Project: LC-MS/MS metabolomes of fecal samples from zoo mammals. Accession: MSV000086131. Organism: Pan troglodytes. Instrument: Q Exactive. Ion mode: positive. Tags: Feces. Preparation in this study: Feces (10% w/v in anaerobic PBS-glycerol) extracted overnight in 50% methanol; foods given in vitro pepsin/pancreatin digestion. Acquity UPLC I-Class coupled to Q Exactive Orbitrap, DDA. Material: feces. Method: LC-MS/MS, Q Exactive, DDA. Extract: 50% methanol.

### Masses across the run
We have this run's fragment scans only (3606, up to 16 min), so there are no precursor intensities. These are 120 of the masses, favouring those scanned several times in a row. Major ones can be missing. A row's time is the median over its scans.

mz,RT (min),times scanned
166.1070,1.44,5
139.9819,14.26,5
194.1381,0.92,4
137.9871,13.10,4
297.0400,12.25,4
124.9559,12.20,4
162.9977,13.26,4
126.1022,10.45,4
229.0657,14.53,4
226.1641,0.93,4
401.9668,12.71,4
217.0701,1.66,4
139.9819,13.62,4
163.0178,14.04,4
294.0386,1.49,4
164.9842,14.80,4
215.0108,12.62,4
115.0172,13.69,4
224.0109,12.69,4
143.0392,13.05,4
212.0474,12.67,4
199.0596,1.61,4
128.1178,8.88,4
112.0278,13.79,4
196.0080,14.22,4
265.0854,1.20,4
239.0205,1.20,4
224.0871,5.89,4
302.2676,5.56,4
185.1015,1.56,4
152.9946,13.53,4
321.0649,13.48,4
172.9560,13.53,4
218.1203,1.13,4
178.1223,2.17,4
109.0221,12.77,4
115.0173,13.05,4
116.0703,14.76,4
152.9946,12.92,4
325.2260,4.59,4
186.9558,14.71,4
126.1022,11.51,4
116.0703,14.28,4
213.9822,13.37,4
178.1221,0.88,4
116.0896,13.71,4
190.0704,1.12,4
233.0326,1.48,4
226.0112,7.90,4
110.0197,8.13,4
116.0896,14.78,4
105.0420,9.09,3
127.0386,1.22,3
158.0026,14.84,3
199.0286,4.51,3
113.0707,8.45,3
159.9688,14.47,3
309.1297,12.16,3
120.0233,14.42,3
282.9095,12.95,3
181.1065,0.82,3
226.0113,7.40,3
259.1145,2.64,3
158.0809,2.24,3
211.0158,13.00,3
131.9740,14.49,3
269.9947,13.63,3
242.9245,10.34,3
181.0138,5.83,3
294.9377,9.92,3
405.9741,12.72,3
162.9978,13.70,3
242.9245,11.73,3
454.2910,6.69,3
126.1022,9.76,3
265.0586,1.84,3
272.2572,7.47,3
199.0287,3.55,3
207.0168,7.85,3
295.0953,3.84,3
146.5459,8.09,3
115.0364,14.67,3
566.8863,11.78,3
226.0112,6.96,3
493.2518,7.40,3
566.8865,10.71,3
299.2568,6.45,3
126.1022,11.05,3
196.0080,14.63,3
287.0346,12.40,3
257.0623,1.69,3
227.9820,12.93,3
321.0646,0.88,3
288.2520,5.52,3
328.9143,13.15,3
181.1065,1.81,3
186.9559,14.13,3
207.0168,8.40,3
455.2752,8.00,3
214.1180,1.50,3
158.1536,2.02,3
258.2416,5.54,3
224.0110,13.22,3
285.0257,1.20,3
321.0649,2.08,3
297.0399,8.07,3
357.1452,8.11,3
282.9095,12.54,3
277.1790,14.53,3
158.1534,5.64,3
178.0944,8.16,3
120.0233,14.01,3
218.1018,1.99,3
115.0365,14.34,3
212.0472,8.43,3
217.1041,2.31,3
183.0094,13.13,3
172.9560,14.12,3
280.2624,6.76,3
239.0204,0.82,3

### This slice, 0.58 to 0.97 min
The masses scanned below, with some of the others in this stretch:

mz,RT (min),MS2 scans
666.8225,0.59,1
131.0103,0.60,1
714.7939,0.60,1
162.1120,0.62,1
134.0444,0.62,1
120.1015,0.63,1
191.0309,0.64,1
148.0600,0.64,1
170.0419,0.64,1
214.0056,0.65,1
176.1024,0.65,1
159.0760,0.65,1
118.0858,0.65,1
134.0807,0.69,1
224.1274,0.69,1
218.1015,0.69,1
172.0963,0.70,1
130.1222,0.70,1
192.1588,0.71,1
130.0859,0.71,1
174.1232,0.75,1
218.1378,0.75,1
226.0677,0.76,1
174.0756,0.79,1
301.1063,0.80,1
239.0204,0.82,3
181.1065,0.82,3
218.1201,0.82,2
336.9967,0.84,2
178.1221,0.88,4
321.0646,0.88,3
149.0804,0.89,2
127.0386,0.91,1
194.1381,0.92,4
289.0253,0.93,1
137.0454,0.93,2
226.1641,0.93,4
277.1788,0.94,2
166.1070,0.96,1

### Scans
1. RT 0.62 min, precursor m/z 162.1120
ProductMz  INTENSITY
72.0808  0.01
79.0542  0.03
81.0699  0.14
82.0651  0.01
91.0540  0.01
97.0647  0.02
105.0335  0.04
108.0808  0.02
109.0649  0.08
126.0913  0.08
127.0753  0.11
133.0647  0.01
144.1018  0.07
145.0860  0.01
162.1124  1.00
Composition C7H16NO3+; not identified further.
Peaks:
  72.0808 C4H10N+
  79.0542 C6H7+
  81.0699 C6H9+
  82.0651 C5H8N+
  91.0540 C7H7+
  97.0647 C6H9O+
  108.0808 C7H10N+
  109.0649 C7H9O+
  126.0913 C7H12NO+
  127.0753 C7H11O2+
  144.1018 C7H14NO2+
  145.0860 C7H13O3+
  162.1124 C7H16NO3+ (precursor)

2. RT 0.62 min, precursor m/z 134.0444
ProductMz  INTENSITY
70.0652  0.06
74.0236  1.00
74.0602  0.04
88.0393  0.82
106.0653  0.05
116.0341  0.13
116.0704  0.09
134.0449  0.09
Best structure, with high confidence: Aspartic acid, NC(CC(=O)O)C(=O)O (C4H7NO4, [M+H]+). Class: Carboxylic acids and derivatives.
Peaks:
  74.0236 C2H4NO2+
  88.0393 C3H6NO2+
  116.0341 C4H6NO3+
  134.0449 C4H8NO4+ (precursor)
Possible structures for C4H7NO4 [M+H]+ (probability):
  0.96 Aspartic acid, NC(CC(=O)O)C(=O)O
  0.04 something else

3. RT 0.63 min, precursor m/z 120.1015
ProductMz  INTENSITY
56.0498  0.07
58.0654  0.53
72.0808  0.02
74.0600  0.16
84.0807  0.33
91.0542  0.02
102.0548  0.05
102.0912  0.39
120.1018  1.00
Ion C5H14NO2+, likely [M+H]+ of C5H13NO2; structure open.
Peaks:
  56.0498 C3H6N+
  58.0654 C3H8N+
  72.0808 C4H10N+
  74.0600 C3H8NO+
  84.0807 C5H10N+
  102.0912 C5H12NO+
  120.1018 C5H14NO2+ (precursor)
Possible structures for C5H13NO2 [M+H]+ (probability):
  0.16 3-(ethylamino)propane-1,2-diol, CCNCC(O)CO
  0.84 something else

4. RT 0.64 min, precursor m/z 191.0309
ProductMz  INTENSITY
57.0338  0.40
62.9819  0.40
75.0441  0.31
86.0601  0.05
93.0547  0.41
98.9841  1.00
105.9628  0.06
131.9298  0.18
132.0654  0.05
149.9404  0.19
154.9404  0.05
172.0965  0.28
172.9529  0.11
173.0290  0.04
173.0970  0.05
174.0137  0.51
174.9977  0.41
Composition C3H12O7P+; not identified further. This ion alone may not settle the call.
Peaks:
  57.0338 C3H5O+
  75.0441 C3H7O2+
  93.0547 C3H9O3+
  98.9841 H4O4P+

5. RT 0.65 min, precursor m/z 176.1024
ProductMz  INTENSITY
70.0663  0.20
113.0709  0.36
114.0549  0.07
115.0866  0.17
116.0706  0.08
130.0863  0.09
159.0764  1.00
[M+H]+ of Citrulline (C6H13N3O3); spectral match. NC(=O)NCCCC(N)C(=O)O.
Peaks:
  113.0709 C5H9N2O+
  114.0549 C5H8NO2+
  115.0866 C5H11N2O+
  116.0706 C5H10NO2+ from *CCCC(N)C(=O)O
  159.0764 C6H11N2O3+

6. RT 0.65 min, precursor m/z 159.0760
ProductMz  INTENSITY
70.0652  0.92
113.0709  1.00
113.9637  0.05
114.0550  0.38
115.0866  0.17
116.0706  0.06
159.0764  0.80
Appears at about the same time as scan 5, and the two masses fit one molecule, C6H13N3O3, as [M+H]+ there and [M+H-NH3]+ here. So this ion is probably C6H11N2O3+.
Peaks:
  70.0652 C4H8N+
  113.0709 C5H9N2O+
  114.0550 C5H8NO2+
  115.0866 C5H11N2O+
  116.0706 C5H10NO2+
  159.0764 C6H11N2O3+ (precursor)

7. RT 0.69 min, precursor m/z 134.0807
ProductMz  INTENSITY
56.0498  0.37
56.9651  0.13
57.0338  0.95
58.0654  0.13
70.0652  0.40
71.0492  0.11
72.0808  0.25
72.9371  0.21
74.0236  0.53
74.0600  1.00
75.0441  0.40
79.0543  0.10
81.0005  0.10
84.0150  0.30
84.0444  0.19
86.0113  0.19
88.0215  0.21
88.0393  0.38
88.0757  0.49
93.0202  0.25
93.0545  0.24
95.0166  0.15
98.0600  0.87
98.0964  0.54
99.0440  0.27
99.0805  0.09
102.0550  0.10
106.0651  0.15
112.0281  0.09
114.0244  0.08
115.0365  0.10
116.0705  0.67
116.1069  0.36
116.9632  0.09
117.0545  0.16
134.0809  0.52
Ion C5H12NO3+, likely [M+H]+ of C5H11NO3; structure open.
Peaks:
  56.0498 C3H6N+
  57.0338 C3H5O+
  58.0654 C3H8N+
  70.0652 C4H8N+
  71.0492 C4H7O+
  72.0808 C4H10N+
  74.0236 C2H4NO2+
  74.0600 C3H8NO+
  75.0441 C3H7O2+
  84.0444 C4H6NO+
  88.0393 C3H6NO2+
  88.0757 C4H10NO+
  93.0545 C3H9O3+
  98.0600 C5H8NO+
  99.0440 C5H7O2+
  102.0550 C4H8NO2+
  116.0705 C5H10NO2+
  117.0545 C5H9O3+
  134.0809 C5H12NO3+ (precursor)

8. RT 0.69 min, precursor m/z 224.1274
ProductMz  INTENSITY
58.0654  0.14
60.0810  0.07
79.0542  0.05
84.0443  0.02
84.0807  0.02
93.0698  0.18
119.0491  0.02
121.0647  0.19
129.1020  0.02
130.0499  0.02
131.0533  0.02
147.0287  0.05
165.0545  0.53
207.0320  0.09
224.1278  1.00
Composition C12H18NO3+; not identified further.
Peaks:
  58.0654 C3H8N+
  60.0810 C3H10N+
  79.0542 C6H7+
  84.0443 C4H6NO+
  84.0807 C5H10N+
  93.0698 C7H9+
  119.0491 C8H7O+
  121.0647 C8H9O+
  130.0499 C5H8NO3+
  165.0545 C9H9O3+
  224.1278 C12H18NO3+ (precursor)

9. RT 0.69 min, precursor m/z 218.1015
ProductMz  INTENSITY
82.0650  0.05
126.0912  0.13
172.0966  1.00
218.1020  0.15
Ion C9H16NO5+, likely [M+H]+ of C9H15NO5; structure open. Class: Carboxylic acids and derivatives.
Peaks:
  82.0650 C5H8N+
  126.0912 C7H12NO+
  172.0966 C8H14NO3+
  218.1020 C9H16NO5+ (precursor)

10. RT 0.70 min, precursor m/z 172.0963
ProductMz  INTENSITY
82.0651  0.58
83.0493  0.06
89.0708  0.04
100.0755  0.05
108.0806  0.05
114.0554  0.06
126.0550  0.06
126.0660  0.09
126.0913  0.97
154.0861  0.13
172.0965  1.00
Composition C8H14NO3+; not identified further.
Peaks:
  82.0651 C5H8N+
  83.0493 C5H7O+
  100.0755 C5H10NO+
  108.0806 C7H10N+
  114.0554 C5H8NO2+
  126.0550 C6H8NO2+
  126.0913 C7H12NO+
  154.0861 C8H12NO2+
  172.0965 C8H14NO3+ (precursor)

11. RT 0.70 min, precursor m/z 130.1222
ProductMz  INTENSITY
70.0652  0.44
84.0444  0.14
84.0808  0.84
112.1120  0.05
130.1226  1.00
Composition C7H16NO+; not identified further.
Peaks:
  70.0652 C4H8N+
  84.0808 C5H10N+
  112.1120 C7H14N+
  130.1226 C7H16NO+ (precursor)

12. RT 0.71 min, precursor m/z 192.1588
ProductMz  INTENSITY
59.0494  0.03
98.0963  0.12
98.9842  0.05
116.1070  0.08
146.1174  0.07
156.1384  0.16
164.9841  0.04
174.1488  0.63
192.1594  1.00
C9H21NO3, [M+H]+: Triisopropanolamine or an isomer (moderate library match). CC(O)CN(CC(C)O)CC(C)O.
Peaks:
  59.0494 C3H7O+
  98.0963 C6H12N+
  116.1070 C6H14NO+
  156.1384 C9H18NO+
  174.1488 C9H20NO2+
  192.1594 C9H22NO3+ (precursor)

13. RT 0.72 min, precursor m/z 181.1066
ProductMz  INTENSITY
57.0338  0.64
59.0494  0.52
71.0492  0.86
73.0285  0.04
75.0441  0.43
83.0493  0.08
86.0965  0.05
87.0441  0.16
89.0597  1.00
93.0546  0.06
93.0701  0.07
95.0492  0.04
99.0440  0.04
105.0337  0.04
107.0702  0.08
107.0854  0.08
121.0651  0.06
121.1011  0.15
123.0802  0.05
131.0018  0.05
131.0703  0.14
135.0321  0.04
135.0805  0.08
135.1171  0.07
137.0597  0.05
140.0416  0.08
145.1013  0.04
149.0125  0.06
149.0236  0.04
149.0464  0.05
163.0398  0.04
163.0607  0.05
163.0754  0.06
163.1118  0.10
Ion C7H17O5+, likely [M+H]+ of C7H16O5; structure open.
Peaks:
  57.0338 C3H5O+
  59.0494 C3H7O+
  71.0492 C4H7O+
  73.0285 C3H5O2+
  75.0441 C3H7O2+
  83.0493 C5H7O+
  87.0441 C4H7O2+
  89.0597 C4H9O2+
  93.0546 C3H9O3+
  95.0492 C6H7O+
  99.0440 C5H7O2+
  107.0702 C4H11O3+
  131.0703 C6H11O3+
Possible structures for C7H16O5 [M+H]+ (probability):
  0.11 3-(2-hydroxy-3-methoxypropoxy)propane-1,2-diol, COCC(O)COCC(O)CO
  0.08 3-[(2S)-3-hydroxy-2-methoxypropoxy]propane-1,2-diol, COC(CO)COCC(O)CO
  0.03 COCC(CO)OC(CO)CO (in silico)
  0.78 something else

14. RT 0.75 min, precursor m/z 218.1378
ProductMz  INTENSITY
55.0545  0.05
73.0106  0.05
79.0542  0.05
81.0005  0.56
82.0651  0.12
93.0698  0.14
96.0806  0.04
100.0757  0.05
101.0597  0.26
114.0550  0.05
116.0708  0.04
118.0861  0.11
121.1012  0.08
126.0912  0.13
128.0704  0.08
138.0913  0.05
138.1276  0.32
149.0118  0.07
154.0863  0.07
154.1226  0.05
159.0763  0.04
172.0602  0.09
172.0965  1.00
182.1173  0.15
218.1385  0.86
Composition C10H20NO4+; not identified further.
Peaks:
  55.0545 C4H7+
  79.0542 C6H7+
  82.0651 C5H8N+
  93.0698 C7H9+
  96.0806 C6H10N+
  100.0757 C5H10NO+
  101.0597 C5H9O2+
  114.0550 C5H8NO2+
  116.0708 C5H10NO2+
  118.0861 C5H12NO2+
  121.1012 C9H13+
  126.0912 C7H12NO+
  128.0704 C6H10NO2+
  138.0913 C8H12NO+
  138.1276 C9H16N+
  154.0863 C8H12NO2+
  154.1226 C9H16NO+
  172.0965 C8H14NO3+
  182.1173 C10H16NO2+
  218.1385 C10H20NO4+ (precursor)

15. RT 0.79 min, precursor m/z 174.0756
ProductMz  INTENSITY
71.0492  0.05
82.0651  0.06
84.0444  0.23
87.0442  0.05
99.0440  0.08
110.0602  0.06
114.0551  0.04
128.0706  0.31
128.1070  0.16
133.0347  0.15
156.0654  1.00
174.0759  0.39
Composition C7H12NO4+; not identified further.
Peaks:
  71.0492 C4H7O+
  82.0651 C5H8N+
  84.0444 C4H6NO+
  87.0442 C4H7O2+
  99.0440 C5H7O2+
  110.0602 C6H8NO+
  114.0551 C5H8NO2+
  128.0706 C6H10NO2+
  156.0654 C7H10NO3+
  174.0759 C7H12NO4+ (precursor)

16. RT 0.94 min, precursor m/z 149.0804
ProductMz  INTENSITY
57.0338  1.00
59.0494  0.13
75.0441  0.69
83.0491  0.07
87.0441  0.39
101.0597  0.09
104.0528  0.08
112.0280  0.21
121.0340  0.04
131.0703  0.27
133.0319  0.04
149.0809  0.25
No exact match. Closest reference: Ethylene glycol diglycidyl ether, C(COCC1CO1)OCC1CO1 ([M+H]+ 175.0965), shifted by -26.0157 (-C2H2). 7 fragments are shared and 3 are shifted. Ion C6H13O4+, neutral C6H12O4. Treat the relationship as a lead only.
Peaks:
  57.0338 C3H5O+
  59.0494 C3H7O+
  75.0441 C3H7O2+
  83.0491 C5H7O+
  87.0441 C4H7O2+
  101.0597 C5H9O2+
  131.0703 C6H11O3+
  149.0809 C6H13O4+ (precursor)

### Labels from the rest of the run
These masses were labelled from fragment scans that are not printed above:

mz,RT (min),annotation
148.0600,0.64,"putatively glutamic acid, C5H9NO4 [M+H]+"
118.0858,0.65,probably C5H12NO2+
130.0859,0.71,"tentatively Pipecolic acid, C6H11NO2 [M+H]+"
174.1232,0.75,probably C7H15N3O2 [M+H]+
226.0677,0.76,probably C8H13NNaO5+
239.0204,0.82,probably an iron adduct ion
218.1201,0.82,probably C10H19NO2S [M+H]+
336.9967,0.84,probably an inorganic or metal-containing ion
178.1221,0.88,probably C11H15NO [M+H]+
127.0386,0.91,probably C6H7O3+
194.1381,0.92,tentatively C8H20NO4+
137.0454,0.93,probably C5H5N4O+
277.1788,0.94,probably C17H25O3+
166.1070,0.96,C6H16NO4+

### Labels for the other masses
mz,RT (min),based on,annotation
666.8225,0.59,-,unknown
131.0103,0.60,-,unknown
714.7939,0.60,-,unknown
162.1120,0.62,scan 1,C7H16NO3+
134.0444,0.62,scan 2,"Aspartic acid, C4H7NO4 [M+H]+"
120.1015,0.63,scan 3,probably C5H13NO2 [M+H]+
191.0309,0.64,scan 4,probably C3H12O7P+
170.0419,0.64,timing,probably [M+Na]+ of the molecule that gives 148.0600 (putatively glutamic acid)
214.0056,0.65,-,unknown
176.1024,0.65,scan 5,"putatively Citrulline, C6H13N3O3 [M+H]+"
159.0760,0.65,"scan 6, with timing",probably [M+H-NH3]+ of the molecule that gives 176.1024 (putatively Citrulline)
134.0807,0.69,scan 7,probably C5H11NO3 [M+H]+
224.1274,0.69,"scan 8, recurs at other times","C12H18NO3+ (perhaps background, or a peak's tail)"
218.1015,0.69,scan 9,probably C9H15NO5 [M+H]+
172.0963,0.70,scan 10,C8H14NO3+
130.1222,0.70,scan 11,C7H16NO+
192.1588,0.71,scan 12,"tentatively Triisopropanolamine or an isomer, C9H21NO3 [M+H]+, usually a lab contaminant"
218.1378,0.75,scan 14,C10H20NO4+
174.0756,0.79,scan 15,C7H12NO4+
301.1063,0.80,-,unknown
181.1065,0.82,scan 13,probably C7H16O5 [M+H]+
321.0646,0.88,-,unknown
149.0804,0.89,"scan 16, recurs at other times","probably C6H12O4 [M+H]+ (perhaps background, or a peak's tail)"
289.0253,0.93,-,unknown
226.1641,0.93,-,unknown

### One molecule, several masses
- At 0.64 min, 2 masses probably come from one molecule, putatively glutamic acid (C5H9NO4): 148.0600 [M+H]+ and 170.0419 [M+Na]+.
- At 0.65 min, 2 masses probably come from one molecule, putatively Citrulline (C6H13N3O3): 176.1024 [M+H]+ and 159.0760 [M+H-NH3]+.